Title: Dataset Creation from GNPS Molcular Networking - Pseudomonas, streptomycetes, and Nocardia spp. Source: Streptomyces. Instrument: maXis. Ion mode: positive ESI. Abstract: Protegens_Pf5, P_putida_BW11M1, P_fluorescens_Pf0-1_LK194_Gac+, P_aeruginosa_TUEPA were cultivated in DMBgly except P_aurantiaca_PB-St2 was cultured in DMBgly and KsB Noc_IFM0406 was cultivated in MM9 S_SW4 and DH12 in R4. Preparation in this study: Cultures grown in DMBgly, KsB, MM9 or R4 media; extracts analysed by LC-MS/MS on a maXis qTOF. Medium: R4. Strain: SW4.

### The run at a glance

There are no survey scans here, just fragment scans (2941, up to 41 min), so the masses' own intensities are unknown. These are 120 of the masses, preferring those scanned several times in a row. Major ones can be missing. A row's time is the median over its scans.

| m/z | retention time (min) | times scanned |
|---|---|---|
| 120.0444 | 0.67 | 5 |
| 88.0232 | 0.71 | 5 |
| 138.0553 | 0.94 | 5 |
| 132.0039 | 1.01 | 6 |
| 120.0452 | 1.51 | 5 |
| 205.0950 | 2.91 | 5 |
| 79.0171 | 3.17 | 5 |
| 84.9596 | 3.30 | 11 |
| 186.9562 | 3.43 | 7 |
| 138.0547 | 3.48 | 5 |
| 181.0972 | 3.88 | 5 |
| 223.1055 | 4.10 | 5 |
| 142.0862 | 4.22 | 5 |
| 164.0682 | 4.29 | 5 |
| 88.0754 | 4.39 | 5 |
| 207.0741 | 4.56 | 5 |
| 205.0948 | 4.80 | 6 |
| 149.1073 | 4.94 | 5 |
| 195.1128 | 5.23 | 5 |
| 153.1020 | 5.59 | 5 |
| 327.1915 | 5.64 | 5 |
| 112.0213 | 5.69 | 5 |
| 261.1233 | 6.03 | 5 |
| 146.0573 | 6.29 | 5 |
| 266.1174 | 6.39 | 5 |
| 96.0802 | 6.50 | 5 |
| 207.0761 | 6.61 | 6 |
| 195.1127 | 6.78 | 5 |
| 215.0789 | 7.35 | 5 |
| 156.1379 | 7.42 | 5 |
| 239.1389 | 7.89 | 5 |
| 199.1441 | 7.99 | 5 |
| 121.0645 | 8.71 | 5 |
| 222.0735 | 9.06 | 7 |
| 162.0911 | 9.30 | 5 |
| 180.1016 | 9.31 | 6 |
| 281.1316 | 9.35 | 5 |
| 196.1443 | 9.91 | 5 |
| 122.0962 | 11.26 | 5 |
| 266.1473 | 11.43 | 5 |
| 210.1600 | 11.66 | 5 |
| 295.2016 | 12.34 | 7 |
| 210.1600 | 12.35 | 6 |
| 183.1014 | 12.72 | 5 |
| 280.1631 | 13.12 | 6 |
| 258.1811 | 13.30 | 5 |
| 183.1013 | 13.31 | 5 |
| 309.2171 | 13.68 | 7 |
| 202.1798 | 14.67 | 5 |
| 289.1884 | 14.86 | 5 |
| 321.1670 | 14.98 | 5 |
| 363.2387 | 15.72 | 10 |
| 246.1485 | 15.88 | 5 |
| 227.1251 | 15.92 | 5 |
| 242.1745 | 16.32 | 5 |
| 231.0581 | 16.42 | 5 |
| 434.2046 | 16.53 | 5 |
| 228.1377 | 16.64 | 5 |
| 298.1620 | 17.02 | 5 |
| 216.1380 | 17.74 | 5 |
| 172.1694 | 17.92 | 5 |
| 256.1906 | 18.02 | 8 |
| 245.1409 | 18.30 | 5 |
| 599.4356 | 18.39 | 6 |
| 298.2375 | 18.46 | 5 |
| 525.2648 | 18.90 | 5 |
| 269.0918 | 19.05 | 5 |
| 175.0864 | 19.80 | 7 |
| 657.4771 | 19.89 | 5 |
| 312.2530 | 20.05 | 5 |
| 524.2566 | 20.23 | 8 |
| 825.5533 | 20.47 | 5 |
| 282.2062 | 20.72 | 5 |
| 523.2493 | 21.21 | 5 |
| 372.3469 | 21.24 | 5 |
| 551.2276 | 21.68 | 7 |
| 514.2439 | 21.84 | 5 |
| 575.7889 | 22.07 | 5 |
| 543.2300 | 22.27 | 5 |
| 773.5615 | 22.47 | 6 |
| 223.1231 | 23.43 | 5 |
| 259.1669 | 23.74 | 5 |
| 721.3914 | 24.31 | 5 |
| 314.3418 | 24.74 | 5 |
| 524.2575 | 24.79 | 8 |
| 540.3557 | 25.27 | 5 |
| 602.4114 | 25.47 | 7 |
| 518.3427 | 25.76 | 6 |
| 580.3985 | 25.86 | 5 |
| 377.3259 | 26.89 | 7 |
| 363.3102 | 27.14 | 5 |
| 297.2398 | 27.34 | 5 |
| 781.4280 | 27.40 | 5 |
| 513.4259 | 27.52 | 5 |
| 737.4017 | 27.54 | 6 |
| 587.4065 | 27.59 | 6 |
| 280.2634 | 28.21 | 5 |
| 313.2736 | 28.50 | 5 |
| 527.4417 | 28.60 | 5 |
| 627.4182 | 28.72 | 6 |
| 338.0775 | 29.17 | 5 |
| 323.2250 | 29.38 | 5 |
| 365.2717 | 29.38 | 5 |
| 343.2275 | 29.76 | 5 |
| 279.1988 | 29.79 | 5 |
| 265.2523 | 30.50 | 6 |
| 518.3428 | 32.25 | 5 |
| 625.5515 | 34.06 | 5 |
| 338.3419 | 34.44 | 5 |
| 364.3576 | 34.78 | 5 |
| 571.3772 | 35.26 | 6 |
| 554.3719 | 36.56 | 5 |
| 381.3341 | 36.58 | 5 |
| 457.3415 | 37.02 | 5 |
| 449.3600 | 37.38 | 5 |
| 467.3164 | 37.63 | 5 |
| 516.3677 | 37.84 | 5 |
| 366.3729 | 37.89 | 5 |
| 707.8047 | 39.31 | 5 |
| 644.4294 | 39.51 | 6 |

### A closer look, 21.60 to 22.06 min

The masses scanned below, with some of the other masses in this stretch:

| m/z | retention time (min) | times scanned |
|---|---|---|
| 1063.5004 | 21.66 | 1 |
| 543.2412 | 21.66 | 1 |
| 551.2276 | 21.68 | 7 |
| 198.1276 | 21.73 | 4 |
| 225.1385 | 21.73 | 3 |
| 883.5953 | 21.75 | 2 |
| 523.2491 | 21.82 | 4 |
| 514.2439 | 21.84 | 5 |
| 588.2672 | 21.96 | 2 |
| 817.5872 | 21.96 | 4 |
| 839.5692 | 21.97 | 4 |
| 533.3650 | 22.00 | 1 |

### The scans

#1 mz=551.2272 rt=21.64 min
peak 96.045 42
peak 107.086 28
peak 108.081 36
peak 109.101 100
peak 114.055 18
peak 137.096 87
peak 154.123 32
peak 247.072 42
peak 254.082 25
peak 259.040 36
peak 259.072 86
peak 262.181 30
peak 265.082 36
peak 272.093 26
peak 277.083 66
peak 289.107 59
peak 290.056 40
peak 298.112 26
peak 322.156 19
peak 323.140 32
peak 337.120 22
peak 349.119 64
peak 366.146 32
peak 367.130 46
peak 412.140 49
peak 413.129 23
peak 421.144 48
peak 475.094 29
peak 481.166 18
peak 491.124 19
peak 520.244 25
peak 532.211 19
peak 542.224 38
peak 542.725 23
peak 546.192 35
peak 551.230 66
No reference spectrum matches. Formula: undetermined. By mass alone: 154.123 C9H16NO+, 137.096 C9H13O+, 114.055 C5H8NO2+, 109.101 C8H13+, 108.081 C7H10N+, 107.086 C8H11+, 96.045 C5H6NO+.

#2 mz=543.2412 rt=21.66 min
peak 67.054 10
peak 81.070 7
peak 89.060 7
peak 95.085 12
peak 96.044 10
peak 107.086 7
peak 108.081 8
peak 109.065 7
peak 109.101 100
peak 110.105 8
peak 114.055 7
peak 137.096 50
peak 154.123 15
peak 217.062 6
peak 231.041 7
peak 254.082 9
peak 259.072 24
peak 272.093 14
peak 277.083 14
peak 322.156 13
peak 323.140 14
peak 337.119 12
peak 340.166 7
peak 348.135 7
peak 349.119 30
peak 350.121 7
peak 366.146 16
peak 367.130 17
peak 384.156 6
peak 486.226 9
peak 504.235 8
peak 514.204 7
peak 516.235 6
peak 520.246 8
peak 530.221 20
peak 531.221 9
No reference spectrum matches. Formula: undetermined. By mass alone: 154.123 C9H16NO+, 137.096 C9H13O+, 114.055 C5H8NO2+, 109.101 C8H13+, 109.065 C7H9O+, 108.081 C7H10N+, 107.086 C8H11+, 96.044 C5H6NO+, 95.085 C7H11+, 89.060 C4H9O2+, 81.070 C6H9+, 67.054 C5H7+.

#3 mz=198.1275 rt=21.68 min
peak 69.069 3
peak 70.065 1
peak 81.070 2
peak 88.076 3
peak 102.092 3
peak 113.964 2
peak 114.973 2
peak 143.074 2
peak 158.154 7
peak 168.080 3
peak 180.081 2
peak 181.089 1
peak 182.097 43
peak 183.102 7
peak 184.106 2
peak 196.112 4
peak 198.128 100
Ion formula C14H16N+; adduct and structure open. May be an in-source fragment.
Assigned peaks: 198.128 precursor; 182.097 C13H12N+ (CH4 lost); 81.070 C6H9+; 69.069 C5H9+

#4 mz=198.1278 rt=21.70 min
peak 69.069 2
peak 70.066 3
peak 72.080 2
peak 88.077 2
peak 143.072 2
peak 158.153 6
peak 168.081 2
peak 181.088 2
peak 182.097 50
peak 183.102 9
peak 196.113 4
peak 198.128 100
Ion formula C14H16N+; adduct and structure open. May be an in-source fragment.
Assigned peaks: 198.128 precursor; 182.097 C13H12N+ (CH4 lost); 168.081 C12H10N+ (C2H6 lost); 70.066 C4H8N+

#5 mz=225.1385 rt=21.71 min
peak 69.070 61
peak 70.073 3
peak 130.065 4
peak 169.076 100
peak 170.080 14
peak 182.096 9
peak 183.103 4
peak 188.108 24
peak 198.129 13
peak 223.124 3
Ion C15H17N2+, likely [M+H]+ of C15H16N2; structure open. Likely class: Indoles and derivatives.
Possible structures for C15H16N2 [M+H]+ (probability): 0.13 3-cyanomethyl-6-prenylindole, CC(C)=CCc1ccc2c(CC#N)c[nH]c2c1; 0.07 5-DMAIAN, CC(C)=CCc1ccc2[nH]cc(CC#N)c2c1; 0.80 something else
Assigned peaks: 198.129 C14H16N+ (HCN lost); 182.096 C13H12N+ (C2H5N lost); 169.076 C11H9N2+ (C4H8 lost); 69.070 C5H9+

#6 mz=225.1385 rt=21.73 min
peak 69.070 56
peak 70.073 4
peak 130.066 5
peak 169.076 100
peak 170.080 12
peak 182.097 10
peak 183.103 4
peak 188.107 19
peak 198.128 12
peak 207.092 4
Ion C15H17N2+, likely [M+H]+ of C15H16N2; structure open. Likely class: Indoles and derivatives.
Possible structures for C15H16N2 [M+H]+ (probability): 0.13 3-cyanomethyl-6-prenylindole, CC(C)=CCc1ccc2c(CC#N)c[nH]c2c1; 0.07 5-DMAIAN, CC(C)=CCc1ccc2[nH]cc(CC#N)c2c1; 0.80 something else
Assigned peaks: 198.128 C14H16N+ (HCN lost); 182.097 C13H12N+ (C2H5N lost); 169.076 C11H9N2+ (C4H8 lost); 130.066 C9H8N+ (C6H9N lost); 69.070 C5H9+

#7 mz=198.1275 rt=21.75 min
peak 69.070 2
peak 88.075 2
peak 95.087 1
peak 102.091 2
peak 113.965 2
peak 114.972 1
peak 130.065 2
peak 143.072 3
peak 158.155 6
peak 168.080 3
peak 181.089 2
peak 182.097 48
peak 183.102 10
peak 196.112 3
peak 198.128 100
Ion formula C14H16N+; adduct and structure open. May be an in-source fragment.
Assigned peaks: 198.128 precursor; 182.097 C13H12N+ (CH4 lost); 168.080 C12H10N+ (C2H6 lost); 130.065 C9H8N+ (C5H8 lost); 69.070 C5H9+

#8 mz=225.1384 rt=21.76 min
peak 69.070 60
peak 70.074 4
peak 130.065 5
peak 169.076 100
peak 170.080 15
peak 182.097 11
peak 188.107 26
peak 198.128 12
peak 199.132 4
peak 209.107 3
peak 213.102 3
Ion C15H17N2+, likely [M+H]+ of C15H16N2; structure open.
Possible structures for C15H16N2 [M+H]+ (probability): 0.13 3-cyanomethyl-6-prenylindole, CC(C)=CCc1ccc2c(CC#N)c[nH]c2c1; 0.07 5-DMAIAN, CC(C)=CCc1ccc2[nH]cc(CC#N)c2c1; 0.80 something else
Assigned peaks: 198.128 C14H16N+ (HCN lost); 182.097 C13H12N+ (C2H5N lost); 169.076 C11H9N2+ (C4H8 lost); 130.065 C9H8N+ (C6H9N lost); 69.070 C5H9+

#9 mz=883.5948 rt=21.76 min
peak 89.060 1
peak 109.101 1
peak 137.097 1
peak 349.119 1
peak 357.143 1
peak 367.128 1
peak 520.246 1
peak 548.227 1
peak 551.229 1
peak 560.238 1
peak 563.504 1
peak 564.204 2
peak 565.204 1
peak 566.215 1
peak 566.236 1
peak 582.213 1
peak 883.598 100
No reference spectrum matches. Formula: undetermined. By mass alone: 137.097 C9H13O+, 89.060 C4H9O2+.

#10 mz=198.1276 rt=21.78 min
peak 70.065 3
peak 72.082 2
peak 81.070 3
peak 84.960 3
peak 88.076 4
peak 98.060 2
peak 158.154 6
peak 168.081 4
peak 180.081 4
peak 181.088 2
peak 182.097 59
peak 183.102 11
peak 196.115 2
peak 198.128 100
Ion formula C14H16N+; adduct and structure open. May be an in-source fragment.
Assigned peaks: 198.128 precursor; 182.097 C13H12N+ (CH4 lost); 168.081 C12H10N+ (C2H6 lost); 81.070 C6H9+; 70.065 C4H8N+

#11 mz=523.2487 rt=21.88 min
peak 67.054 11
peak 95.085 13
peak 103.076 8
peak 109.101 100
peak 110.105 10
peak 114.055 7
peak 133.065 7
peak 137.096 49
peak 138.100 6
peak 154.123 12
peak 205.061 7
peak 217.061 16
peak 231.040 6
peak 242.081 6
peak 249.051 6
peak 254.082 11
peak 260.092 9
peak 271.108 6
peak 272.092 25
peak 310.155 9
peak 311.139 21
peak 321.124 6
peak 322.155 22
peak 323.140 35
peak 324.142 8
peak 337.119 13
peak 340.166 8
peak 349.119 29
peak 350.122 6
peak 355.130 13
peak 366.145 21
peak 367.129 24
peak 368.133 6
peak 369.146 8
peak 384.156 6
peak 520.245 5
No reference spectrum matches. Formula: undetermined. By mass alone: 154.123 C9H16NO+, 137.096 C9H13O+, 114.055 C5H8NO2+, 109.101 C8H13+, 103.076 C5H11O2+, 95.085 C7H11+, 67.054 C5H7+.

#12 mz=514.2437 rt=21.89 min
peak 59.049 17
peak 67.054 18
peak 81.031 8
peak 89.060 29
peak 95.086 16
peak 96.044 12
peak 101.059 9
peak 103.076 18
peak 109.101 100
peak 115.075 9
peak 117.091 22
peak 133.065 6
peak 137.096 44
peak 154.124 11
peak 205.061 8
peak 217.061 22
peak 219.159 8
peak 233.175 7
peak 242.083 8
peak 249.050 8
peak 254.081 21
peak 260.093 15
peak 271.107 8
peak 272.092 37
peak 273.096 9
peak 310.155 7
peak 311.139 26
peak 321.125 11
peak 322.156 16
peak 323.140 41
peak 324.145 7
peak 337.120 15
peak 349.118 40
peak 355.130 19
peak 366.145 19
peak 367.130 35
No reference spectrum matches. Formula: undetermined. By mass alone: 117.091 C6H13O2+, 109.101 C8H13+, 103.076 C5H11O2+, 95.086 C7H11+, 89.060 C4H9O2+, 67.054 C5H7+, 59.049 C3H7O+.

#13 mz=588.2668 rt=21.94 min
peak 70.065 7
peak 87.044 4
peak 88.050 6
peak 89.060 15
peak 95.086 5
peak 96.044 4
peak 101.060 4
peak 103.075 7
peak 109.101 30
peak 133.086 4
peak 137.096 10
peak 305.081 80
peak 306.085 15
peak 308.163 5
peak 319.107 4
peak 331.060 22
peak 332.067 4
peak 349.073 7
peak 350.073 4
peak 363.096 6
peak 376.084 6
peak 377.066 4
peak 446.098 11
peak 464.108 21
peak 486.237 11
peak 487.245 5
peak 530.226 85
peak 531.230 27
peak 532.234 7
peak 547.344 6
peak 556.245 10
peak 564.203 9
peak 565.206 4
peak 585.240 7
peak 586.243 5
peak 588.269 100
Tentative composition C31H39N3NaO7+.
Assigned peaks: 588.269 precursor; 556.245 C30H35N3NaO6+ (CH4O lost); 530.226 C28H33N3NaO6+ (C3H6O lost); 486.237 C27H33N3NaO4+; 377.066 C21H13O7+; 363.096 C18H16N2NaO5+; 332.067 C18H10N3O4+; 331.060 C20H11O5+; 319.107 C19H15N2O3+; 308.163 C18H23NNaO2+; 305.081 C19H13O4+; 137.096 C9H13O+; 109.101 C8H13+; 103.075 C5H11O2+; 101.060 C5H9O2+; 96.044 C5H6NO+; 95.086 C7H11+; 87.044 C4H7O2+; 70.065 C4H8N+

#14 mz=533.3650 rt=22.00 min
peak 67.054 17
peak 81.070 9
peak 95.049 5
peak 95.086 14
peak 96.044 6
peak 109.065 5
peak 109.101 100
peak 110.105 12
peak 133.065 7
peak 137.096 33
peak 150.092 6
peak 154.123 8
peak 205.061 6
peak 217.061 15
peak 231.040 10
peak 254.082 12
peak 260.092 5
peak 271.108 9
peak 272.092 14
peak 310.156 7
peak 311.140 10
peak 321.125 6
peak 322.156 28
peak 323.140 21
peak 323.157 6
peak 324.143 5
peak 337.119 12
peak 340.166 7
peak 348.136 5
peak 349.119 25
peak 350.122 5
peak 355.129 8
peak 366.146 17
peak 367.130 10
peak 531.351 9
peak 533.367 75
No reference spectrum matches. Formula: undetermined. By mass alone: 154.123 C9H16NO+, 150.092 C9H12NO+, 137.096 C9H13O+, 109.101 C8H13+, 109.065 C7H9O+, 96.044 C5H6NO+, 95.086 C7H11+, 95.049 C6H7O+, 81.070 C6H9+, 67.054 C5H7+.

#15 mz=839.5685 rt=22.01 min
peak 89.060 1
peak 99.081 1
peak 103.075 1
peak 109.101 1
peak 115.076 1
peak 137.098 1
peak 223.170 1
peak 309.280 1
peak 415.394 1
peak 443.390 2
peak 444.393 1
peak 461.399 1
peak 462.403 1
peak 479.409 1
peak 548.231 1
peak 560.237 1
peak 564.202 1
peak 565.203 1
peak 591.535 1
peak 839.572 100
Ion C41H84NaO15+, likely [M+Na]+ of C41H84O15; structure open. Another ion of the same compound would help confirm this.
Assigned peaks: 839.572 precursor; 479.409 C28H56NaO4+; 443.390 C30H51O2+; 415.394 C29H51O+; 309.280 C20H37O2+; 223.170 C14H23O2+; 115.076 C6H11O2+; 109.101 C8H13+; 103.075 C5H11O2+; 99.081 C6H11O+; 89.060 C4H9O2+

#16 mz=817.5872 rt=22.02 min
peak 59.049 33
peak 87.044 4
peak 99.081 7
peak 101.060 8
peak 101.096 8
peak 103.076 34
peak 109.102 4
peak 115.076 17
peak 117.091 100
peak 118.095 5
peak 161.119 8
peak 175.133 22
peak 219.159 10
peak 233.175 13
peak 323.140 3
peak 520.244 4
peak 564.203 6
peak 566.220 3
Appears at about the same time as scan 15, and together they fit one molecule, C41H84O15, as [M+Na]+ there and [M+H]+ here. The ion is then C41H85O15+.
Possible structures for C41H84O15 [M+H]+ (probability): 0.15 CCOCC(O)COC(C)COC(C)COC(C)COC(C)COC(C)COC(C)COC(C)COC(C)COC(C)COC(C)COC(C)COC(C)CO; 0.03 CC(CO)OCC(C)OCC(C)OCC(C)OCC(C)OCC(C)OCC(C)OCC(C)OCC(C)OCC(C)OCC(C)OCC(C)OCC(C)OCCO (in silico); 0.82 something else
Assigned peaks: 233.175 C12H25O4+; 219.159 C11H23O4+; 175.133 C9H19O3+; 117.091 C6H13O2+; 115.076 C6H11O2+; 109.102 C8H13+; 103.076 C5H11O2+; 101.096 C6H13O+; 101.060 C5H9O2+; 99.081 C6H11O+; 87.044 C4H7O2+; 59.049 C3H7O+

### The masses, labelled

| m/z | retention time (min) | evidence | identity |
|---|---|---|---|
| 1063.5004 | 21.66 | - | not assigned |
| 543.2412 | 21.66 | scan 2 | not assigned |
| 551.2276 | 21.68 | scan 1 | not assigned |
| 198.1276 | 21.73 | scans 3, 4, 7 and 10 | C14H16N+ |
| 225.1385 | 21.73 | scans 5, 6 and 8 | probably C15H16N2 [M+H]+ |
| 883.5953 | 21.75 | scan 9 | not assigned |
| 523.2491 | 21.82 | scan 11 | not assigned |
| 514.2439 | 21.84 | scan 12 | not assigned |
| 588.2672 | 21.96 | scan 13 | tentatively C31H39N3NaO7+ |
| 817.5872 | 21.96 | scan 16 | probably C41H84O15 [M+H]+ |
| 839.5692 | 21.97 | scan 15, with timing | probably [M+Na]+ of the molecule that gives 817.5872 (C41H84O15) |
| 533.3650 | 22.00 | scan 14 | not assigned |

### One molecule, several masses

- At 21.96 min, 2 masses probably come from one molecule, C41H84O15: 817.5872 [M+H]+ and 839.5692 [M+Na]+.